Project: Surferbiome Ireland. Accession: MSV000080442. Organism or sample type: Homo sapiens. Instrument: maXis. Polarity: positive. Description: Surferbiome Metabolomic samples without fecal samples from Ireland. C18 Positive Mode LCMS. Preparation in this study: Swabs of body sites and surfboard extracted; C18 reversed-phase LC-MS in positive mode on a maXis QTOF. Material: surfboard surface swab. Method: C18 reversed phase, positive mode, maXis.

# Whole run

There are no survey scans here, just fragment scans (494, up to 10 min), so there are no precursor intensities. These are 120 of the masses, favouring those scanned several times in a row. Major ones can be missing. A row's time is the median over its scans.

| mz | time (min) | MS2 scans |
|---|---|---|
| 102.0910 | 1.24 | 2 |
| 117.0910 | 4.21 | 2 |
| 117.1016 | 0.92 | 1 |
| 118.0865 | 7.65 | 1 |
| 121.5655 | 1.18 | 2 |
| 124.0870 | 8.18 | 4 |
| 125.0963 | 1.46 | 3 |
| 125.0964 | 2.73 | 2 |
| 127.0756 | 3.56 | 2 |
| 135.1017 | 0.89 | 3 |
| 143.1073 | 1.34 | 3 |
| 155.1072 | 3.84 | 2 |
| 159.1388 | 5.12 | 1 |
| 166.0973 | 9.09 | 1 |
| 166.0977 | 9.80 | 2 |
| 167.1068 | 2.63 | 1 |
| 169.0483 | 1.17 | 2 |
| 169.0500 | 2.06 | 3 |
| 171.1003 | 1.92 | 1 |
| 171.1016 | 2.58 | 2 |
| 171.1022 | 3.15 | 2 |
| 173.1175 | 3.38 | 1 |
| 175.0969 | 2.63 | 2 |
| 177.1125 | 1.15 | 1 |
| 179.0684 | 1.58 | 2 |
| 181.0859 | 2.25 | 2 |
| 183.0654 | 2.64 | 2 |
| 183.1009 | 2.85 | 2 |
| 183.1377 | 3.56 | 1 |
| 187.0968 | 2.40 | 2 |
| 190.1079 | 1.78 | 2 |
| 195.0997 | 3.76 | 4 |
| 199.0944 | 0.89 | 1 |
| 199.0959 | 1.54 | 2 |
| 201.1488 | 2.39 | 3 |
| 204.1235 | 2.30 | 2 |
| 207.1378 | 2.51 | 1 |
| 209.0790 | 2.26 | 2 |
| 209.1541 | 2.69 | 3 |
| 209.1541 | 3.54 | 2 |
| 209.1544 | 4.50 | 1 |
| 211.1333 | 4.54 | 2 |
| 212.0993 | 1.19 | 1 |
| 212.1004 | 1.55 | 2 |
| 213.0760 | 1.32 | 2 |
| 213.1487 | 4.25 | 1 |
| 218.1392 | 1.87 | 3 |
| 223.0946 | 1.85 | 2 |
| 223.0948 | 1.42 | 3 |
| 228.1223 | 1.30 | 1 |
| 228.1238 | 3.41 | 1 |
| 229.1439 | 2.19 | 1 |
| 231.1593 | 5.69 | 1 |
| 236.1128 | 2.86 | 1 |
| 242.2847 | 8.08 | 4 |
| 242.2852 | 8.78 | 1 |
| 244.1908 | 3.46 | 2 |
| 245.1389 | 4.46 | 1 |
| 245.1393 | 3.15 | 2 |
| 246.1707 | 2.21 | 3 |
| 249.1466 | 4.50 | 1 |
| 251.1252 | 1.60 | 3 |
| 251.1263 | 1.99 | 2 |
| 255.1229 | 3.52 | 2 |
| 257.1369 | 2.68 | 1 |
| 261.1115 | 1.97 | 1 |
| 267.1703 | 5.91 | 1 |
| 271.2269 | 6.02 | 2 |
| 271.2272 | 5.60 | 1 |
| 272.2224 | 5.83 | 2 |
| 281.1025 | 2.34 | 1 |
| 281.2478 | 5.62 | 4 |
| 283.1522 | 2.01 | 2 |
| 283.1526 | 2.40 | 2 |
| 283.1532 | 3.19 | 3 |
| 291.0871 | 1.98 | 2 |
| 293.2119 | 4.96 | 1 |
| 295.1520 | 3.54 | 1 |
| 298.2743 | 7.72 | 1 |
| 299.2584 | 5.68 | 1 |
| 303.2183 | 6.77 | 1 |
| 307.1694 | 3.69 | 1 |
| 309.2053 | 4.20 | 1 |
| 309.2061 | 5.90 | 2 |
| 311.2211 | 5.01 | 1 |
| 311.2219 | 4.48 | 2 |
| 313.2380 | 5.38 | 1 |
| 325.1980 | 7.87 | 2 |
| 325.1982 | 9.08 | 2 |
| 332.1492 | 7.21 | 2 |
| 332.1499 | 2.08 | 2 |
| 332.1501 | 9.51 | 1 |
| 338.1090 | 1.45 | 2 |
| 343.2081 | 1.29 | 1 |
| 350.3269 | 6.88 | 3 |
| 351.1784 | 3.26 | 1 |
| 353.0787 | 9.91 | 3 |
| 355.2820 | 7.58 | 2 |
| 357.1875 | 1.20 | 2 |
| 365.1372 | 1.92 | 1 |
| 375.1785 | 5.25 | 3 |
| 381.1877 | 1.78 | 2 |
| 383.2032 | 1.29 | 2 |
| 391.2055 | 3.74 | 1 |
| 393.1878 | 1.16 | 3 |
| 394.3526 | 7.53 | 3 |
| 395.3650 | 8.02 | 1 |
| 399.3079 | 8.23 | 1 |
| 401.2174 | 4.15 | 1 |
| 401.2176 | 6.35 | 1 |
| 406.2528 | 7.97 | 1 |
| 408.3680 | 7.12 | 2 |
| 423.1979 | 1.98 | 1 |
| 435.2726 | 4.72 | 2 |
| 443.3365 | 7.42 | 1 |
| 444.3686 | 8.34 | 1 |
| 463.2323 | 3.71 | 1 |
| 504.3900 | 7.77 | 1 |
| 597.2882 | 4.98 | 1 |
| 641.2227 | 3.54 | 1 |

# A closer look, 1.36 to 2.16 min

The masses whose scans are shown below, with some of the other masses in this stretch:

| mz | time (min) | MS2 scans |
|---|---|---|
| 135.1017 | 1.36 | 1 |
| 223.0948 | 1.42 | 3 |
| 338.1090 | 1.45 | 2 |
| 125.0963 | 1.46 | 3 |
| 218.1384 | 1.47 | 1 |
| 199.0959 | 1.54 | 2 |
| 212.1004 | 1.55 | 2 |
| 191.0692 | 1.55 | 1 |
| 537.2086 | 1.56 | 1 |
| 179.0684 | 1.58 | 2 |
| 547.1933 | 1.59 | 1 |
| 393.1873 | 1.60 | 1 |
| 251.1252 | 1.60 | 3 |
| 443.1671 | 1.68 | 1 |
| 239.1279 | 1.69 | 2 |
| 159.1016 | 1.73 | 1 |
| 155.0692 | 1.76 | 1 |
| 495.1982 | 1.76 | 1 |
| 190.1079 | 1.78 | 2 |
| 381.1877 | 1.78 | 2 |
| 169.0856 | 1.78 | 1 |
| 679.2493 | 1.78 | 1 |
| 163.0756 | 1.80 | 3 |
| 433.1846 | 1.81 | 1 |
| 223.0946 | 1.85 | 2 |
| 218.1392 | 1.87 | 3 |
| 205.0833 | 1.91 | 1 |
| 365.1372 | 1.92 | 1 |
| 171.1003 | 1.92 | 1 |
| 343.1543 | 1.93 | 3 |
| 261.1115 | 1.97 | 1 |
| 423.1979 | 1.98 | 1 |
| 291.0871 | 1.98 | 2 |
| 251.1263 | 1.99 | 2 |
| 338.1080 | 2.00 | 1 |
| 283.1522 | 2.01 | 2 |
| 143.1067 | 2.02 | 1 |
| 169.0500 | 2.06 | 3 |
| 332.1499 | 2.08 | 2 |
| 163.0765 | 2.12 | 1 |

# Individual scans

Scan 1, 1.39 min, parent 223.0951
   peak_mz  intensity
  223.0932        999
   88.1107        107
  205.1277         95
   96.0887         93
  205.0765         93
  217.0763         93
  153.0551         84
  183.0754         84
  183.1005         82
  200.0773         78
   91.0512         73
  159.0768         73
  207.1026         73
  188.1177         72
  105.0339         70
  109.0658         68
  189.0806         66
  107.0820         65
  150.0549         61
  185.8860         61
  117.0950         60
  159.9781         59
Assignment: Ion formula probably C10H16NaO4+. Another ion of the same compound would help confirm this.

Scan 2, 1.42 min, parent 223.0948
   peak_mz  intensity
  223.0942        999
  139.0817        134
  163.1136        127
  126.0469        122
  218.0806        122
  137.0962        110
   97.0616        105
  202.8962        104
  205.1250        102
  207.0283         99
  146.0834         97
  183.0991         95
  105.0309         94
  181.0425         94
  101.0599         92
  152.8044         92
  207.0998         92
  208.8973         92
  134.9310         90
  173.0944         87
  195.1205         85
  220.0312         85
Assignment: Ion formula probably C10H16NaO4+. Another ion of the same compound would help confirm this.

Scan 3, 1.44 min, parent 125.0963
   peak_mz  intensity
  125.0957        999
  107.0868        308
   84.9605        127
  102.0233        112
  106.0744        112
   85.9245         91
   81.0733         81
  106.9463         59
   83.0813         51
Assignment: Ion formula C8H13O+; adduct and structure open.

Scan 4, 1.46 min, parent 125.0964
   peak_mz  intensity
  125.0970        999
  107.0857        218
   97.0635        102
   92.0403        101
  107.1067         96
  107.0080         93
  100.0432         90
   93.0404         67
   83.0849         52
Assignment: Ion formula C8H13O+; adduct and structure open.

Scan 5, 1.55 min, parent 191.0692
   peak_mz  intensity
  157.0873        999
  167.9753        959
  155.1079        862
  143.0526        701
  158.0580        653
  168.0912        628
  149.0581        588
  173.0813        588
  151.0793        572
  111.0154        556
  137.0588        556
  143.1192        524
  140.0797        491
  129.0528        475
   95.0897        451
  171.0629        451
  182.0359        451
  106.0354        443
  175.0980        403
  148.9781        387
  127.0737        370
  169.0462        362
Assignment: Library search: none. No formula scored well. Precursor loses HF to 171.0629, C2H2O to 149.0581.

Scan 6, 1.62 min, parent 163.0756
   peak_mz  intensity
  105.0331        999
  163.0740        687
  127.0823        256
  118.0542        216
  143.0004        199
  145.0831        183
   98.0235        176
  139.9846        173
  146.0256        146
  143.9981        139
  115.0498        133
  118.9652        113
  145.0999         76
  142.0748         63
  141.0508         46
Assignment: C10H11O2+; most likely C10H10O2 as [M+H]+. No structure assigned.

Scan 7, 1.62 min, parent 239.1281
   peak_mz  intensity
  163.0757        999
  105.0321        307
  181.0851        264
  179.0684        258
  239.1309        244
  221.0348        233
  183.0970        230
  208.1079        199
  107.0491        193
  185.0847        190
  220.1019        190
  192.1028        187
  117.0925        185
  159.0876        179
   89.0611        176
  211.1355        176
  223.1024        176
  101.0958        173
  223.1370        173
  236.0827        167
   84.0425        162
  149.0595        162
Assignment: C13H19O4+; most likely C13H18O4 as [M+H]+. No structure assigned.

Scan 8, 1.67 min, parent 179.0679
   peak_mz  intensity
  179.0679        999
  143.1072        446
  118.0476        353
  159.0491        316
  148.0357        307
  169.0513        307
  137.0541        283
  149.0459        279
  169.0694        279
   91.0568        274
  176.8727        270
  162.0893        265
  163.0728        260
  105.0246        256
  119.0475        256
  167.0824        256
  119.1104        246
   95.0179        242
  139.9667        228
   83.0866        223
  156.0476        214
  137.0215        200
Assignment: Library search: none. No formula scored well. Precursor loses C3H6 to 137.0215, C2H4O2 to 119.0475.

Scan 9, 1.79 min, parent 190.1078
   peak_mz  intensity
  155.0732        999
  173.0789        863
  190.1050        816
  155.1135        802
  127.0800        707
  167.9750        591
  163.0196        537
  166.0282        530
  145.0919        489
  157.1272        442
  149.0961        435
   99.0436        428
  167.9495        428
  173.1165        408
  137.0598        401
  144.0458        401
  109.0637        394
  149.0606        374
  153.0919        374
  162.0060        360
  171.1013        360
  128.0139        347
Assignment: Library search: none. No formula scored well. Precursor loses C3H9NO2 to 99.0436.

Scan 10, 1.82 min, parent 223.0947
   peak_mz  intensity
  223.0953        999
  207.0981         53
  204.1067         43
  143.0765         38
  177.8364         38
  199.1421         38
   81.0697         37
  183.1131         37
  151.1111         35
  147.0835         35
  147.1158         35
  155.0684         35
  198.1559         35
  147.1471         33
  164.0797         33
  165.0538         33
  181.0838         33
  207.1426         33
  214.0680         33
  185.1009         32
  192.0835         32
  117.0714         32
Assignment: Ion formula probably C10H16NaO4+.

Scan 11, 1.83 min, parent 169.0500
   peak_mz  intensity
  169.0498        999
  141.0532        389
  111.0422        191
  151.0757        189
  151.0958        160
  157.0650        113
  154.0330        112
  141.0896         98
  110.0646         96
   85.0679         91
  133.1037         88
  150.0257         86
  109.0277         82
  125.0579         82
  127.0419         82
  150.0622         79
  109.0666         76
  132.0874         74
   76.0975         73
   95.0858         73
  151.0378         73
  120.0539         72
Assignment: Ion formula probably C8H9O4+.

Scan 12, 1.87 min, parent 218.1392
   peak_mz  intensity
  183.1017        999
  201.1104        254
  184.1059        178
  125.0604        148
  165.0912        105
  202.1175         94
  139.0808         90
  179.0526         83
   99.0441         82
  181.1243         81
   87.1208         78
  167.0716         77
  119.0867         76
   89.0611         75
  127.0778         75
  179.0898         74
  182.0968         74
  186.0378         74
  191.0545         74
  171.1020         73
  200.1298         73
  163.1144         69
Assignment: Ion formula C10H20NO4+; adduct and structure open.
Peak assignments: 99.0441 C5H7O2+ | 125.0604 C7H9O2+ | 165.0912 C10H13O2+ | 171.1020 C9H15O3+ | 183.1017 C10H15O3+

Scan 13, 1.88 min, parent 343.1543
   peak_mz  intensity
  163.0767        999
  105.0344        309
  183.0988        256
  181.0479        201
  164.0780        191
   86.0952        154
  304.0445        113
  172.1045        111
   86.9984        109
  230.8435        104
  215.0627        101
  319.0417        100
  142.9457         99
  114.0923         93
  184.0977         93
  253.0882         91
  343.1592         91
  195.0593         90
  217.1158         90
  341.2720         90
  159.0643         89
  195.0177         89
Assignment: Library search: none. No formula scored well. Small ions: 114.0923 C6H12NO+.

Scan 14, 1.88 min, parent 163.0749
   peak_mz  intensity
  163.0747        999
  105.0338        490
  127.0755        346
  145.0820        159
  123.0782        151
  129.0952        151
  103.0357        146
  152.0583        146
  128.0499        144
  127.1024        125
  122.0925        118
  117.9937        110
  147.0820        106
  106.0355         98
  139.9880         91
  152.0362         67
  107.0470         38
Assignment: Ion formula probably C10H11O2+. This scan alone may not settle the call.

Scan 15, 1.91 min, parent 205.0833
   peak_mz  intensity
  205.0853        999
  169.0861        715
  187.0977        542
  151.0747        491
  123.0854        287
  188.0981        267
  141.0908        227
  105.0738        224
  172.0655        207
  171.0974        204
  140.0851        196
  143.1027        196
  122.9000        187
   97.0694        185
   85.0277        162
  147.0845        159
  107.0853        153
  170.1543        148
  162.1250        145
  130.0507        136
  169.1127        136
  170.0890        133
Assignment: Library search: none. No formula scored well. Precursor loses C2H5NO2 to 130.0507. Small ions: 130.0507 C5H8NO3+, 107.0853 C8H11+, 85.0277 C4H5O2+.

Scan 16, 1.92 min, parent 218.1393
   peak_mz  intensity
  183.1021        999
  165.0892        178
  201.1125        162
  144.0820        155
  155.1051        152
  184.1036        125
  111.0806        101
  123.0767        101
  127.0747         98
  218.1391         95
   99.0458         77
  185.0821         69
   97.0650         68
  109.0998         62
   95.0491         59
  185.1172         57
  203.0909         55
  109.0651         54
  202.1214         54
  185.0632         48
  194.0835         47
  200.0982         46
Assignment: C10H20NO4+; most likely C10H16O4 as [M+NH4]+. No structure assigned. This scan alone may not settle the call.
Peak assignments: 95.0491 C6H7O+ | 97.0650 C6H9O+ | 109.0651 C7H9O+ | 111.0806 C7H11O+ | 127.0747 C7H11O2+ | 183.1021 C10H15O3+ | 201.1125 C10H17O4+ | 218.1391 precursor
Ranked candidates for C10H16O4 [M+NH4]+: 6,9-dioxo-decanoic acid, CC(=O)CCC(=O)CCCCC(=O)O, p=0.29 | 2-[1-(carboxymethyl)cyclohexyl]acetic acid, O=C(O)CC1(CC(=O)O)CCCCC1, p=0.04 | something else, p=0.67

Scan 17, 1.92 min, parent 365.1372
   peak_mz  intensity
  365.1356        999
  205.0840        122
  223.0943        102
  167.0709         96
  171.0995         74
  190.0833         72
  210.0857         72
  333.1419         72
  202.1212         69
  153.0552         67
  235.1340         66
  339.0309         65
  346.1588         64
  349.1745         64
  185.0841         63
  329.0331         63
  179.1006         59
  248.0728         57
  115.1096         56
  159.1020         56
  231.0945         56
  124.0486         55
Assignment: Ion formula C20H22NaO5+; adduct and structure open. Another ion of the same compound would help confirm this.

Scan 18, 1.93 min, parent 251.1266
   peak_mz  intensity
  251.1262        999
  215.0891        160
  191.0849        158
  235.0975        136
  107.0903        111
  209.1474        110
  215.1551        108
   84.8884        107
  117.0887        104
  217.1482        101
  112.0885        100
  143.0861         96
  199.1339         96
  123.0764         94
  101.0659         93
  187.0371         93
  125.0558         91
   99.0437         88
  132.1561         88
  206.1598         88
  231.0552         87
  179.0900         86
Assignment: Ion formula probably C12H20NaO4+. This scan alone may not settle the call.

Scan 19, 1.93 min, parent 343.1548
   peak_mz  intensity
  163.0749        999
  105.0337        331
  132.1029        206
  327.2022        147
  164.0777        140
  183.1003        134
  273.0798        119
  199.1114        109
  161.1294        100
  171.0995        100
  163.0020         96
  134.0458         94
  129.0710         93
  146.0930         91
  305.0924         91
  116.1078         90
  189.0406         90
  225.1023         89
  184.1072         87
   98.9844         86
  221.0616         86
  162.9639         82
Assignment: [M+H]+ of C20H22O5; a weak lead is Di(propylene glycol) dibenzoate, CC(COCC(C)OC(=O)c1ccccc1)OC(=O)c1ccccc1 or something close to it.
Peak assignments: 105.0337 C7H5O+ | 163.0749 C10H11O2+ | 199.1114 C14H15O+
Ranked candidates for C20H22O5 [M+H]+: Di(propylene glycol) dibenzoate, CC(COCC(C)OC(=O)c1ccccc1)OC(=O)c1ccccc1, p=0.43 | 3-(3-benzoyloxypropoxy)propyl benzoate, O=C(OCCCOCCCOC(=O)c1ccccc1)c1ccccc1, p=0.08 | 2-(2-benzoyloxypropoxy)propyl benzoate, CC(COC(=O)c1ccccc1)OCC(C)OC(=O)c1ccccc1, p=0.06 | something else, p=0.43

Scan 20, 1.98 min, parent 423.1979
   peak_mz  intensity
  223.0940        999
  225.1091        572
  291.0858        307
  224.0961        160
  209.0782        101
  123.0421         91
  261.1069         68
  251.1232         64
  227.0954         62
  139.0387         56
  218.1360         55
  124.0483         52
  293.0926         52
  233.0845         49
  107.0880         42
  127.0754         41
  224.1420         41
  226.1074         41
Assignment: Ion formula probably C20H32NaO8+.
Peak assignments: 123.0421 C5H8NaO2+ | 127.0754 C7H11O2+ | 139.0387 C7H7O3+ | 209.0782 C9H14NaO4+ | 223.0940 C10H16NaO4+ | 225.1091 C10H18NaO4+ | 291.0858 C13H16NaO6+

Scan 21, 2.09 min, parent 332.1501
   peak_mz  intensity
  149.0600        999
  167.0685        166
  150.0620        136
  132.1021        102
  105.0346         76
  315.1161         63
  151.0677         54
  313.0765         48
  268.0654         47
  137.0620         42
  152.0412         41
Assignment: Ion formula C18H22NO5+; adduct and structure open.
Peak assignments: 132.1021 C6H14NO2+ | 149.0600 C9H9O2+
Ranked candidates for C18H18O5 [M+NH4]+: Diethylene glycol dibenzoate, O=C(OCCOCCOC(=O)c1ccccc1)c1ccccc1, p=0.13 | something else, p=0.87

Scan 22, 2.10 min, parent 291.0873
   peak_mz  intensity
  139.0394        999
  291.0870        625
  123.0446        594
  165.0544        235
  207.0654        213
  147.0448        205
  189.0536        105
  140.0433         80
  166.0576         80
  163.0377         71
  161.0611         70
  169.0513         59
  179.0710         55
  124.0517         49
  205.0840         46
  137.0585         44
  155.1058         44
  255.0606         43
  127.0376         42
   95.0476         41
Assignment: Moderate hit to epicatechin, Oc1cc(O)c2c(c1)OC(c1ccc(O)c(O)c1)C(O)C2; C15H14O6 as [M+H]+. The formula is firmer than the structure. Alternative with the same formula: 3`,4,4`,5,7-Pentahydroxyflavan (Oc1cc(O)c2c(c1)OC(c1ccc(O)c(O)c1)CC2O).
Peak assignments: 123.0446 C7H7O2+ | 139.0394 C7H7O3+ | 147.0448 C9H7O2+ | 165.0544 C9H9O3+ | 179.0710 C10H11O3+ | 189.0536 C11H9O3+ | 207.0654 C11H11O4+ | 291.0870 precursor

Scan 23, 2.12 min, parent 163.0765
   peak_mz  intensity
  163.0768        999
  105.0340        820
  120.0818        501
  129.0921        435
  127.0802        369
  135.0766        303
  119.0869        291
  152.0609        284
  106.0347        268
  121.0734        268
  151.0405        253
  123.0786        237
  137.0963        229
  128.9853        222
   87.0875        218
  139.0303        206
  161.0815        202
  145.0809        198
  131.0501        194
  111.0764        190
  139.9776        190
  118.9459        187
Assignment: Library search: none. No formula scored well. Precursor loses CH4O to 131.0501, CO2 to 119.0869.

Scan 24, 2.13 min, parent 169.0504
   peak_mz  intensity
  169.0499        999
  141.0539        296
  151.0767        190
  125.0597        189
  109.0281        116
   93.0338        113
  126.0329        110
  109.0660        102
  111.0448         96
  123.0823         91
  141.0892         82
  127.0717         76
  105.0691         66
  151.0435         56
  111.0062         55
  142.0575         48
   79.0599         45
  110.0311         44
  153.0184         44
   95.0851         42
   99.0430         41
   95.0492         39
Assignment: Ion formula C8H9O4+; adduct and structure open.

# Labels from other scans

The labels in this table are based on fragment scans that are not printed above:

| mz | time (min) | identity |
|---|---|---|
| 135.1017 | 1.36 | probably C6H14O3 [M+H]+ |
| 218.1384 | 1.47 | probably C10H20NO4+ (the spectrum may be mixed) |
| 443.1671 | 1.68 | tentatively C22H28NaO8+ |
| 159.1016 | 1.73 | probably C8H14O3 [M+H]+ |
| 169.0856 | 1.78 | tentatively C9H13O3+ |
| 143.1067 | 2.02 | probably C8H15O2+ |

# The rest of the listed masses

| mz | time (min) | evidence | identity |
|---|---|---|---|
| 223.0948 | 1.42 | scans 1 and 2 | tentatively C10H16NaO4+ |
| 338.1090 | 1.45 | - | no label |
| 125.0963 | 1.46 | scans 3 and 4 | probably C8H13O+ |
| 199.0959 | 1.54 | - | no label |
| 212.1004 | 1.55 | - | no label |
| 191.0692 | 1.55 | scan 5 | no label |
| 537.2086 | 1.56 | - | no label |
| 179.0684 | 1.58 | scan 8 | no label |
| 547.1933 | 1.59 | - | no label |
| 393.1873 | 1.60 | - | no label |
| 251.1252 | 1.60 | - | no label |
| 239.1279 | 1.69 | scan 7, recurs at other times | probably C13H18O4 [M+H]+ (perhaps background, or a peak's tail) |
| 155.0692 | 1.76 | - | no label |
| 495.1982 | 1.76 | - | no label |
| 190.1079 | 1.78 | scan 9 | no label |
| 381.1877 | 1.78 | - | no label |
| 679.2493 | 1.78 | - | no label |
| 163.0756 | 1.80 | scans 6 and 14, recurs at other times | probably C10H10O2 [M+H]+ (perhaps background, or a peak's tail) |
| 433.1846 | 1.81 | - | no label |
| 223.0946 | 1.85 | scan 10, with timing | probably [M+Na]+ of the molecule that gives 218.1392 (C10H16O4) |
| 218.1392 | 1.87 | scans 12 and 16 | probably C10H16O4 [M+NH4]+ |
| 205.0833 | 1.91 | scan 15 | no label |
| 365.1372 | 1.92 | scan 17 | probably C20H22NaO5+ |
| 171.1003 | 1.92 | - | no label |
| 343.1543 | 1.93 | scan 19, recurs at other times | tentatively Di(propylene glycol) dibenzoate or an isomer, C20H22O5 [M+H]+, usually a lab contaminant (perhaps background, or a peak's tail) |
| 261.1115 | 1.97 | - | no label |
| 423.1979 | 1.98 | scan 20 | tentatively C20H32NaO8+ |
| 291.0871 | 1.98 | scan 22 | tentatively epicatechin or an isomer, C15H14O6 [M+H]+ |
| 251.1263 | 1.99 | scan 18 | tentatively C12H20NaO4+ |
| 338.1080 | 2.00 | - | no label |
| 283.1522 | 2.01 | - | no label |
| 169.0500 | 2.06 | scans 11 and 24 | tentatively C8H9O4+ |
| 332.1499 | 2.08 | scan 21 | C18H22NO5+ |
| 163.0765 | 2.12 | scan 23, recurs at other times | no label (perhaps background, or a peak's tail) |

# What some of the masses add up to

- At 1.87 min, 2 masses probably come from one molecule, C10H16O4: 218.1392 [M+NH4]+ and 223.0946 [M+Na]+.